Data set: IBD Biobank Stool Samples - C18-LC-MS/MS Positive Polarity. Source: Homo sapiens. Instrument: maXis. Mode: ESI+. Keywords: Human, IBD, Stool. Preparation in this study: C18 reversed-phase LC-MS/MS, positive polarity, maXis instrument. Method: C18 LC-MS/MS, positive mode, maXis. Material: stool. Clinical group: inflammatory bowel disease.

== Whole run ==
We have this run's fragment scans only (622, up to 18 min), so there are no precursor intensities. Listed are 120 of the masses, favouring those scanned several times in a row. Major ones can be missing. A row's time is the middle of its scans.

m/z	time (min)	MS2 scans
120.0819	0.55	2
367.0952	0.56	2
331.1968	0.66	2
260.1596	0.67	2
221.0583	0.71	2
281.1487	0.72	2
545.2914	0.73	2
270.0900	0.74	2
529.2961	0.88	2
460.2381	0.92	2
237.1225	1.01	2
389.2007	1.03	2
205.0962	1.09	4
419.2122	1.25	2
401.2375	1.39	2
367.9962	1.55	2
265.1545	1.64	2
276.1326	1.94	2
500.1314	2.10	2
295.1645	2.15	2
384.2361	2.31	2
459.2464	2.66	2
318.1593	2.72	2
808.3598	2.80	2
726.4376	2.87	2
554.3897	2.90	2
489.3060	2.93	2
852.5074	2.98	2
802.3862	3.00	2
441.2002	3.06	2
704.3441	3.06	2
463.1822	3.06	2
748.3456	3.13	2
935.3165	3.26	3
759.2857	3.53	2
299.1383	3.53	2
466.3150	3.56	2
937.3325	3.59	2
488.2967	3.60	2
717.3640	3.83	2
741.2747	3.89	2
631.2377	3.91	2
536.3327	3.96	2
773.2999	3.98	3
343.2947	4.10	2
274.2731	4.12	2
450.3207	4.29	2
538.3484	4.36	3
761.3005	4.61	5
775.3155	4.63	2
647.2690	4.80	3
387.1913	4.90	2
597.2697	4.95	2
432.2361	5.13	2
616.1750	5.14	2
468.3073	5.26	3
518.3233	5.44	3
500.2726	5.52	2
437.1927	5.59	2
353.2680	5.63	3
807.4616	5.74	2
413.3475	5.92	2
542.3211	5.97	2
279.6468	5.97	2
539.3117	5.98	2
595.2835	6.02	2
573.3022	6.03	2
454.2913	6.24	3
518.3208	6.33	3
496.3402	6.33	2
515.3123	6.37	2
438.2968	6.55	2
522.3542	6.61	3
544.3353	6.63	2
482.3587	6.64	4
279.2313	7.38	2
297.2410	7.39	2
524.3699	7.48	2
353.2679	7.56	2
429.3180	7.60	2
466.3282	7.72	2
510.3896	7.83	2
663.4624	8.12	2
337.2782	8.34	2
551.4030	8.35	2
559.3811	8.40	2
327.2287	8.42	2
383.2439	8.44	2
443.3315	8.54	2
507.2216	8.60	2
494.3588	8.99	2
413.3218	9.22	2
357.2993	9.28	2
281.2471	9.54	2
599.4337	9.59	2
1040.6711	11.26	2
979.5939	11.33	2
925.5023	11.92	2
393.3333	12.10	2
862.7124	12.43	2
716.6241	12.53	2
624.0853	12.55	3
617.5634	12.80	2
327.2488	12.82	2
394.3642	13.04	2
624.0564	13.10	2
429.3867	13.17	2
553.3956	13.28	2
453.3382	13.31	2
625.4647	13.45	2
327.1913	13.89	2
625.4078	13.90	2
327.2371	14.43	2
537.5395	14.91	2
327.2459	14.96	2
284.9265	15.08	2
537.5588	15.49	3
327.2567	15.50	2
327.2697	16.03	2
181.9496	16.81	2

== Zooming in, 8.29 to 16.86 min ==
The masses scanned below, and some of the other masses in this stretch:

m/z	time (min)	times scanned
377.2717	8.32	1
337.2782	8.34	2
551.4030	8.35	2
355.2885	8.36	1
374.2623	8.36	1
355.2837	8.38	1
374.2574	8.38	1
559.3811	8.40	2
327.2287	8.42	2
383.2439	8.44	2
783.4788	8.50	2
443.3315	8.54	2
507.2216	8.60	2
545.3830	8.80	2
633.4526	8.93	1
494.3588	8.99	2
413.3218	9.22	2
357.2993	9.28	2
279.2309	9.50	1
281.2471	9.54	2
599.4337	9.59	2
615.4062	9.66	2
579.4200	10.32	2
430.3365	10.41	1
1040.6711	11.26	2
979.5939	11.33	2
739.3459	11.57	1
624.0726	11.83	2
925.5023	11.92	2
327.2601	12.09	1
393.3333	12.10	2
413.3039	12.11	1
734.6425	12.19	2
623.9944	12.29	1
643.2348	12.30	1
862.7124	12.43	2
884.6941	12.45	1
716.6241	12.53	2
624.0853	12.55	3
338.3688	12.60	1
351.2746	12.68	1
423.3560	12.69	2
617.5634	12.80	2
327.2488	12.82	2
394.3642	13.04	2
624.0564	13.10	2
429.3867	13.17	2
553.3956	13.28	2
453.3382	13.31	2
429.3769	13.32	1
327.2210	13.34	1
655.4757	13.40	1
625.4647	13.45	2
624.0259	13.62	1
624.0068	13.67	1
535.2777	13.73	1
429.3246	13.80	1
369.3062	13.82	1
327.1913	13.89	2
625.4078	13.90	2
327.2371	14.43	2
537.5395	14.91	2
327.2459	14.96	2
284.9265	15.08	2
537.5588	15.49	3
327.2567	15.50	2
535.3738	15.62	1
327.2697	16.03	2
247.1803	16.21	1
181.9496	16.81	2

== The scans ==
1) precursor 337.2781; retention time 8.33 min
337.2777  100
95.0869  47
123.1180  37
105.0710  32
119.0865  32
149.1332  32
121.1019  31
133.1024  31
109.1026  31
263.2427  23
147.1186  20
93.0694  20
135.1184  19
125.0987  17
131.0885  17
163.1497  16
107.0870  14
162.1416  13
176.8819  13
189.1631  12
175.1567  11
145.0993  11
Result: Fragments with one fitting formula: 121.1019 C9H13+, 119.0865 C9H11+, 93.0694 C7H9+.

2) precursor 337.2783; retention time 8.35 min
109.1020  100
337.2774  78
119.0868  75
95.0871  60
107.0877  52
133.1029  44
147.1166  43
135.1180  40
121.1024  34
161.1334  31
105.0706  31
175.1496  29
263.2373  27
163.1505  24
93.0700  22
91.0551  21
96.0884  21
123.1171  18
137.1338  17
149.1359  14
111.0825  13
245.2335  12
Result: Fragments with one fitting formula: 123.1171 C9H15+, 109.1020 C8H13+, 105.0706 C8H9+, 93.0700 C7H9+, 91.0551 C7H7+. Commonly read as 91.0551 (benzyl or tropylium), though other structures fit.

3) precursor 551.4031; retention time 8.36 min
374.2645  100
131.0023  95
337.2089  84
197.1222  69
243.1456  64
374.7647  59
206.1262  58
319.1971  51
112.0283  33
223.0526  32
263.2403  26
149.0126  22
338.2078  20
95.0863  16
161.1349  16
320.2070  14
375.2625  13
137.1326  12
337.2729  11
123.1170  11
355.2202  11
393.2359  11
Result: Fragments with one fitting formula: 137.1326 C10H17+, 123.1170 C9H15+, 95.0863 C7H11+.

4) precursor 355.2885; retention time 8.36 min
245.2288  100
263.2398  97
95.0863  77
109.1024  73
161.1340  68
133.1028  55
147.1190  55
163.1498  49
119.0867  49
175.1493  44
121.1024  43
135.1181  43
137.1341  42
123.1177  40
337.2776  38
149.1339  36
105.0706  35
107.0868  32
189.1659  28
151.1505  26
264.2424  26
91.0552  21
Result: Mass differences fit H2O to 337.2776. Fragments with one fitting formula: 123.1177 C9H15+, 105.0706 C8H9+, 95.0863 C7H11+, 91.0552 C7H7+. Commonly read as 91.0552 (benzyl or tropylium), though other structures fit.

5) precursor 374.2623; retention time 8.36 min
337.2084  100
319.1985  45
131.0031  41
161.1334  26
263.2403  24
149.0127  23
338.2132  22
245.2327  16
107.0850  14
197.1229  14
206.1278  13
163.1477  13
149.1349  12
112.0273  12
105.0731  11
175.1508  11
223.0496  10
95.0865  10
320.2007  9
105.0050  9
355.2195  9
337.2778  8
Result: Fragments with one fitting formula: 163.1477 C12H19+, 161.1334 C12H17+, 107.0850 C8H11+, 95.0865 C7H11+.

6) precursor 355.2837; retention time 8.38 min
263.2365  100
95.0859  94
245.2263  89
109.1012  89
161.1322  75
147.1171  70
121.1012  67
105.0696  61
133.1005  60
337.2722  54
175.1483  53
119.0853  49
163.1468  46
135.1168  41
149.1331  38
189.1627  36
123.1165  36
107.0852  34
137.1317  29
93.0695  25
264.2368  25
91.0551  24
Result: Ion C21H39O4+, likely [M+H]+ of C21H38O4; structure open.
Peaks:
- 91.0551 C7H7+
- 93.0695 C7H9+
- 95.0859 C7H11+
- 105.0696 C8H9+
- 107.0852 C8H11+
- 109.1012 C8H13+
- 119.0853 C9H11+
- 121.1012 C9H13+
- 123.1165 C9H15+
- 133.1005 C10H13+
- 135.1168 C10H15+
- 137.1317 C10H17+
- 147.1171 C11H15+
- 149.1331 C11H17+
- 161.1322 C12H17+
- 163.1468 C12H19+
- 175.1483 C13H19+
- 189.1627 C14H21+
- 245.2263 C18H29+
- 263.2365 C18H31O+ loss of C3H8O3
- 337.2722 C21H37O3+ loss of H2O

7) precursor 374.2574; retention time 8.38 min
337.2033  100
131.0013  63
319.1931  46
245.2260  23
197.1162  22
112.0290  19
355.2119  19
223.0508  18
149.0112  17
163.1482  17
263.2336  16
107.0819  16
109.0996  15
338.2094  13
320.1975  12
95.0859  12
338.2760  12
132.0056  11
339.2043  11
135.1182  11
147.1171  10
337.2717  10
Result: Fragments with one fitting formula: 163.1482 C12H19+, 147.1171 C11H15+, 95.0859 C7H11+.

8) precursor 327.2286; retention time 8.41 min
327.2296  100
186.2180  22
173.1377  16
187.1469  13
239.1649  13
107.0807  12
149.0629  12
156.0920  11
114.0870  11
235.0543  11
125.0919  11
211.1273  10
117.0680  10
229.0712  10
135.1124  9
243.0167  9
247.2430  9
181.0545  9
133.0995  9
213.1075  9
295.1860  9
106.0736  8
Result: Ion formula probably C20H32NaO2+.

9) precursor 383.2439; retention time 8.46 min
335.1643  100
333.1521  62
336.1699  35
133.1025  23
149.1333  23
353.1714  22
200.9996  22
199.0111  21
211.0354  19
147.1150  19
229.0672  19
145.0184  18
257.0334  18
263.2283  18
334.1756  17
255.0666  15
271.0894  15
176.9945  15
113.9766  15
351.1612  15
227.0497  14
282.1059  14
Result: Fragments with one fitting formula: 149.1333 C11H17+.

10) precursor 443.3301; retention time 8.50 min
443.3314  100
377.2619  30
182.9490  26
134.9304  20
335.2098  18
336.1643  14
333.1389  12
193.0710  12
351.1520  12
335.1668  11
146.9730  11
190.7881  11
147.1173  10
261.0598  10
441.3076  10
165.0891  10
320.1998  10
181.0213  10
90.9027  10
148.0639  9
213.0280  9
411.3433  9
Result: Fragments with one fitting formula: 147.1173 C11H15+.

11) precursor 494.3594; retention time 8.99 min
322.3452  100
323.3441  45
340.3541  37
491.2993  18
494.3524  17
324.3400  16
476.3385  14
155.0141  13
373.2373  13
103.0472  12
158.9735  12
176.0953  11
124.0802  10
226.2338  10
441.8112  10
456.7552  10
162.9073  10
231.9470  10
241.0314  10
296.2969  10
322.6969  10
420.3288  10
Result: Ion formula probably C25H53NO6P+.

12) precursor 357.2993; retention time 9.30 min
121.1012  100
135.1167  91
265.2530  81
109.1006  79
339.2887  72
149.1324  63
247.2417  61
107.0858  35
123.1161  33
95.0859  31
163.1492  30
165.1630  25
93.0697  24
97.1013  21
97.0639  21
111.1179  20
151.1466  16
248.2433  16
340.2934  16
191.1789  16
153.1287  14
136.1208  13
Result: Level 3: C21H40O4 | [M+H]+ | MG 18:1 or isomer. Class: monoacylglycerol.
Peaks:
- 93.0697 C7H9+
- 95.0859 C7H11+
- 97.0639 C6H9O+
- 97.1013 C7H13+
- 107.0858 C8H11+
- 109.1006 C8H13+
- 111.1179 C8H15+
- 121.1012 C9H13+
- 123.1161 C9H15+
- 135.1167 C10H15+
- 149.1324 C11H17+
- 165.1630 C12H21+
- 191.1789 C14H23+
- 247.2417 C18H31+
- 265.2530 C18H33O+ loss of C3H8O3
- 339.2887 C21H39O3+ loss of H2O

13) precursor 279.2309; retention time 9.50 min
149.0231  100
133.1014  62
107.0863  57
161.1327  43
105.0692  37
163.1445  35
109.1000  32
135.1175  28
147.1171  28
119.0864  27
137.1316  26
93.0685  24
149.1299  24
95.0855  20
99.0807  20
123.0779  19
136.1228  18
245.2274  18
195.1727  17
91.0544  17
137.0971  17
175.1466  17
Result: Composition C18H31O2+; not identified further.
Peaks:
- 91.0544 C7H7+
- 95.0855 C7H11+
- 99.0807 C6H11O+
- 105.0692 C8H9+
- 107.0863 C8H11+
- 109.1000 C8H13+
- 119.0864 C9H11+
- 133.1014 C10H13+
- 135.1175 C10H15+
- 137.0971 C9H13O+
- 137.1316 C10H17+
- 147.1171 C11H15+
- 161.1327 C12H17+
- 175.1466 C13H19+
- 195.1727 C13H23O+ loss of C5H8O

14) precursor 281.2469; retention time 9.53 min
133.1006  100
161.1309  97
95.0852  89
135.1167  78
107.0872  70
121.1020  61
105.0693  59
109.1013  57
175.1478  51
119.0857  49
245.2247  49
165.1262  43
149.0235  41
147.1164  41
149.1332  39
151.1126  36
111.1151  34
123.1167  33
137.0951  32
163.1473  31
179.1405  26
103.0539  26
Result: Composition C18H33O2+; not identified further.
Peaks:
- 95.0852 C7H11+
- 103.0539 C8H7+
- 105.0693 C8H9+
- 109.1013 C8H13+
- 119.0857 C9H11+
- 121.1020 C9H13+
- 123.1167 C9H15+
- 133.1006 C10H13+
- 135.1167 C10H15+
- 137.0951 C9H13O+
- 147.1164 C11H15+
- 149.1332 C11H17+
- 151.1126 C10H15O+
- 163.1473 C12H19+
- 165.1262 C11H17O+
- 245.2247 C18H29+ loss of 2 H2O

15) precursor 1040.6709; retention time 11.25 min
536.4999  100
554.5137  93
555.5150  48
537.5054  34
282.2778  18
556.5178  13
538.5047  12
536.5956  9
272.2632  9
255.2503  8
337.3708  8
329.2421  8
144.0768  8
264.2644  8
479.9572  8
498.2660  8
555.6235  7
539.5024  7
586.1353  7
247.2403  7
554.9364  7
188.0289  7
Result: Ion C52H98NO19+, likely [M+H]+ of C52H97NO19; structure open. Much of the strong signal is not assigned to this ion.

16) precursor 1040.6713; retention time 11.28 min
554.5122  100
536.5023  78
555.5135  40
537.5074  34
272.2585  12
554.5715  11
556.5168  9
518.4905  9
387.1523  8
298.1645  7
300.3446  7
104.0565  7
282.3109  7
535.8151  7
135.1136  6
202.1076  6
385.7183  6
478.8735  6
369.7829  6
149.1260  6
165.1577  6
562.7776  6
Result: Ion C52H98NO19+, likely [M+H]+ of C52H97NO19; structure open. Much of the strong signal is not assigned to this ion.

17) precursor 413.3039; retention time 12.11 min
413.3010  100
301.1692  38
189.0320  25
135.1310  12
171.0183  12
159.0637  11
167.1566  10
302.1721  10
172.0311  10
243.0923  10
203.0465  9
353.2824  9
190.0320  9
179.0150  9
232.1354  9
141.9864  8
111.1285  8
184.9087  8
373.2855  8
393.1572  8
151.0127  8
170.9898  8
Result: Ion formula probably C27H41O3+.

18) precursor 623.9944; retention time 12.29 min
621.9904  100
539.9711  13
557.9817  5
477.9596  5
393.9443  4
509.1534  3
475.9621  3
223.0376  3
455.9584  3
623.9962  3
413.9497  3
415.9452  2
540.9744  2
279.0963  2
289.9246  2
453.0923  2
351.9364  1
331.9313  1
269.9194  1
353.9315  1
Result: Reads as inorganic or metal-containing ion.

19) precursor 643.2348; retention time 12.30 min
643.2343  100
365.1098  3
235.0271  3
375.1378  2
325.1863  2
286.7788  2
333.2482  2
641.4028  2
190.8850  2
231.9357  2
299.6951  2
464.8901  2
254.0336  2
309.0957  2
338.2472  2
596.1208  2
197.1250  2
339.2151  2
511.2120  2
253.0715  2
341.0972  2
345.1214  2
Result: Ion formula probably C31H40NaO13+.

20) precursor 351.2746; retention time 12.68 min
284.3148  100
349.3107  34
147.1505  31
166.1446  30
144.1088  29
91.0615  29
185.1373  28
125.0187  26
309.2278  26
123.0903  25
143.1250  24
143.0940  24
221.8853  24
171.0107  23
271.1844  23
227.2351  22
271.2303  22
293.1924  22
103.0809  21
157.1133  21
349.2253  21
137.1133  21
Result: Mass differences fit C3H6 to 309.2278.

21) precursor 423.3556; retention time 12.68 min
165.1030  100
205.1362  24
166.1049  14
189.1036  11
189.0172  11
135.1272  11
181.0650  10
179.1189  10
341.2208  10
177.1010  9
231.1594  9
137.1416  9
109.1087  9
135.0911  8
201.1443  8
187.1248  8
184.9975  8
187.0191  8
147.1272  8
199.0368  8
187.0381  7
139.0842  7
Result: Fragments with one fitting formula: 135.0911 C8H11N2+.

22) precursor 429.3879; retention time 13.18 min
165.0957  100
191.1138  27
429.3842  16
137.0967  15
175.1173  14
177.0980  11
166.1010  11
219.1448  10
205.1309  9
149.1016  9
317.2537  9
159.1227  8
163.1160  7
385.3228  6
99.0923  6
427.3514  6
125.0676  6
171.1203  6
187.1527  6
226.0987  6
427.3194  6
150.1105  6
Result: Fragments with one fitting formula: 159.1227 C6H15N4O+, 137.0967 C9H13O+, 99.0923 C5H11N2+.

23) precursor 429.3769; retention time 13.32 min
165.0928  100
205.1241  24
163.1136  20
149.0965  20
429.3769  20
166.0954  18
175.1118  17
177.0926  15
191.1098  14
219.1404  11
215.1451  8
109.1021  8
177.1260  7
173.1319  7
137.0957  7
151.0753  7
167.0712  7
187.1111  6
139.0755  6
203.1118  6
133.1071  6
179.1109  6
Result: Fragments with one fitting formula: 149.0965 C10H13O+, 109.1021 C8H13+.

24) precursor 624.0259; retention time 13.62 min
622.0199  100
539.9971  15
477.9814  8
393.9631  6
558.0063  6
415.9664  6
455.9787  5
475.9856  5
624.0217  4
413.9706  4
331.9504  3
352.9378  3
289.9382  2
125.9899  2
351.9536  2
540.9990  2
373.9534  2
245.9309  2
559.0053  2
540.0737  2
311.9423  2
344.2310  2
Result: Reads as inorganic or metal-containing ion. A better scan would help confirm this.

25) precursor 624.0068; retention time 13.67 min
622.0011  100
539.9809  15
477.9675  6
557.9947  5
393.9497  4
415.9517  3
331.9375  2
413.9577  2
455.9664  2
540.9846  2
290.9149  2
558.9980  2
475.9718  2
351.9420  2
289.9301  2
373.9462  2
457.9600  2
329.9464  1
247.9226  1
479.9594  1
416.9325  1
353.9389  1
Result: Reads as inorganic or metal-containing ion.

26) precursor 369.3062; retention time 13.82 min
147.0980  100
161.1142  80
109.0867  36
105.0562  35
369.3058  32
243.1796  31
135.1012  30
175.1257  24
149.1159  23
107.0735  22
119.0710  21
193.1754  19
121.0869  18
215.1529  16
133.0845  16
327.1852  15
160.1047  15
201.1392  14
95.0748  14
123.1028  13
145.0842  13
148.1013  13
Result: Fragments with one fitting formula: 149.1159 C7H17O3+, 135.1012 C6H15O3+.

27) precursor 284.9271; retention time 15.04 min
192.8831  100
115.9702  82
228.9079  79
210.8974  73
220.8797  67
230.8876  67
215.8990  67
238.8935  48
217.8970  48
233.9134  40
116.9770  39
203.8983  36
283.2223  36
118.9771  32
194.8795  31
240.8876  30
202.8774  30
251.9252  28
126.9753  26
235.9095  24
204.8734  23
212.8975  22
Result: Reads as inorganic or metal-containing ion. A better scan would help confirm this.

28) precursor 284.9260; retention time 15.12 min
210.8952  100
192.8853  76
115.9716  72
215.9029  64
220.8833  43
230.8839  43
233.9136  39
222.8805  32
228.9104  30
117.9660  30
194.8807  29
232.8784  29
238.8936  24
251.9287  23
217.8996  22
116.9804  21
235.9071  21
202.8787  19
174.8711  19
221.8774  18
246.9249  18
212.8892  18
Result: Reads as inorganic or metal-containing ion.

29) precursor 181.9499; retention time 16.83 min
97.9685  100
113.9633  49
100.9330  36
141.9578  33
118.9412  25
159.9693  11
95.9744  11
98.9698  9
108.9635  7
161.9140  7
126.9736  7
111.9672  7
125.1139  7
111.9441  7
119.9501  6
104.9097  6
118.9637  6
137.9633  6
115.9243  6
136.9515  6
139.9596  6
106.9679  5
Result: Reads as inorganic or metal-containing ion.

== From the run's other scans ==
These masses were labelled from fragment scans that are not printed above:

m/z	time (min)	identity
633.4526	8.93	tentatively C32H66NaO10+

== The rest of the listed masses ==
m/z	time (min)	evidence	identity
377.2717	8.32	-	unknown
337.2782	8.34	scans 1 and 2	unknown
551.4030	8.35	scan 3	unknown
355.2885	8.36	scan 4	unknown
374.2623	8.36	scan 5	unknown
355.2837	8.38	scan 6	probably C21H38O4 [M+H]+
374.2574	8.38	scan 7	unknown
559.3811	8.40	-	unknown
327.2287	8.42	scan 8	tentatively C20H32NaO2+
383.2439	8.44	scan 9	unknown
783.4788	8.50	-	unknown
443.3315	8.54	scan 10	unknown
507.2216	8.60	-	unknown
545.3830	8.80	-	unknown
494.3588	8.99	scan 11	tentatively C25H53NO6P+
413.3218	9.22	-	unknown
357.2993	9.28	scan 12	tentatively MG 18:1 or an isomer, C21H40O4 [M+H]+
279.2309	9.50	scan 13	C18H31O2+
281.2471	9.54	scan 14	C18H33O2+
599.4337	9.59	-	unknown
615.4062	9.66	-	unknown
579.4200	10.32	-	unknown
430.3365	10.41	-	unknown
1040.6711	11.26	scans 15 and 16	probably C52H97NO19 [M+H]+ (the spectrum may be mixed)
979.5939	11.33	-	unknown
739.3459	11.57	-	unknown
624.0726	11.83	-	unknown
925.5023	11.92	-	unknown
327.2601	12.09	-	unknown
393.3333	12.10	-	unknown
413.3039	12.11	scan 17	tentatively C27H41O3+
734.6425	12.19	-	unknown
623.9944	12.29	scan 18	probably an inorganic or metal-containing ion
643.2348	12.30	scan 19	tentatively C31H40NaO13+
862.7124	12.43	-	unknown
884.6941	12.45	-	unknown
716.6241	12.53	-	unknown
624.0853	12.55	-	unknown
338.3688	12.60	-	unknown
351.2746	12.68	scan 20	unknown
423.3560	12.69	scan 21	unknown
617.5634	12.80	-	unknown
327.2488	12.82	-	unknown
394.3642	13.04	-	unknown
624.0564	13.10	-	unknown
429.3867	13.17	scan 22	unknown
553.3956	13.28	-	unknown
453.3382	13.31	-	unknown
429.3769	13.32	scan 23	unknown
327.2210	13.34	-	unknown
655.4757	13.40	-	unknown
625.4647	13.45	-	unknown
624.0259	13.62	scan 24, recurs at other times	probably an inorganic or metal-containing ion (perhaps background, or a peak's tail)
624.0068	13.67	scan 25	probably an inorganic or metal-containing ion
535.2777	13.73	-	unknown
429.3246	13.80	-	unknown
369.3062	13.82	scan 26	unknown
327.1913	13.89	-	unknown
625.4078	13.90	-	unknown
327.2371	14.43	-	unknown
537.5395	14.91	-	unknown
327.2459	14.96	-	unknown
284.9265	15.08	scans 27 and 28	probably an inorganic or metal-containing ion
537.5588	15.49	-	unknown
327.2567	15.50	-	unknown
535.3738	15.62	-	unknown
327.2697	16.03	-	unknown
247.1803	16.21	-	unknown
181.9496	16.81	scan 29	probably an inorganic or metal-containing ion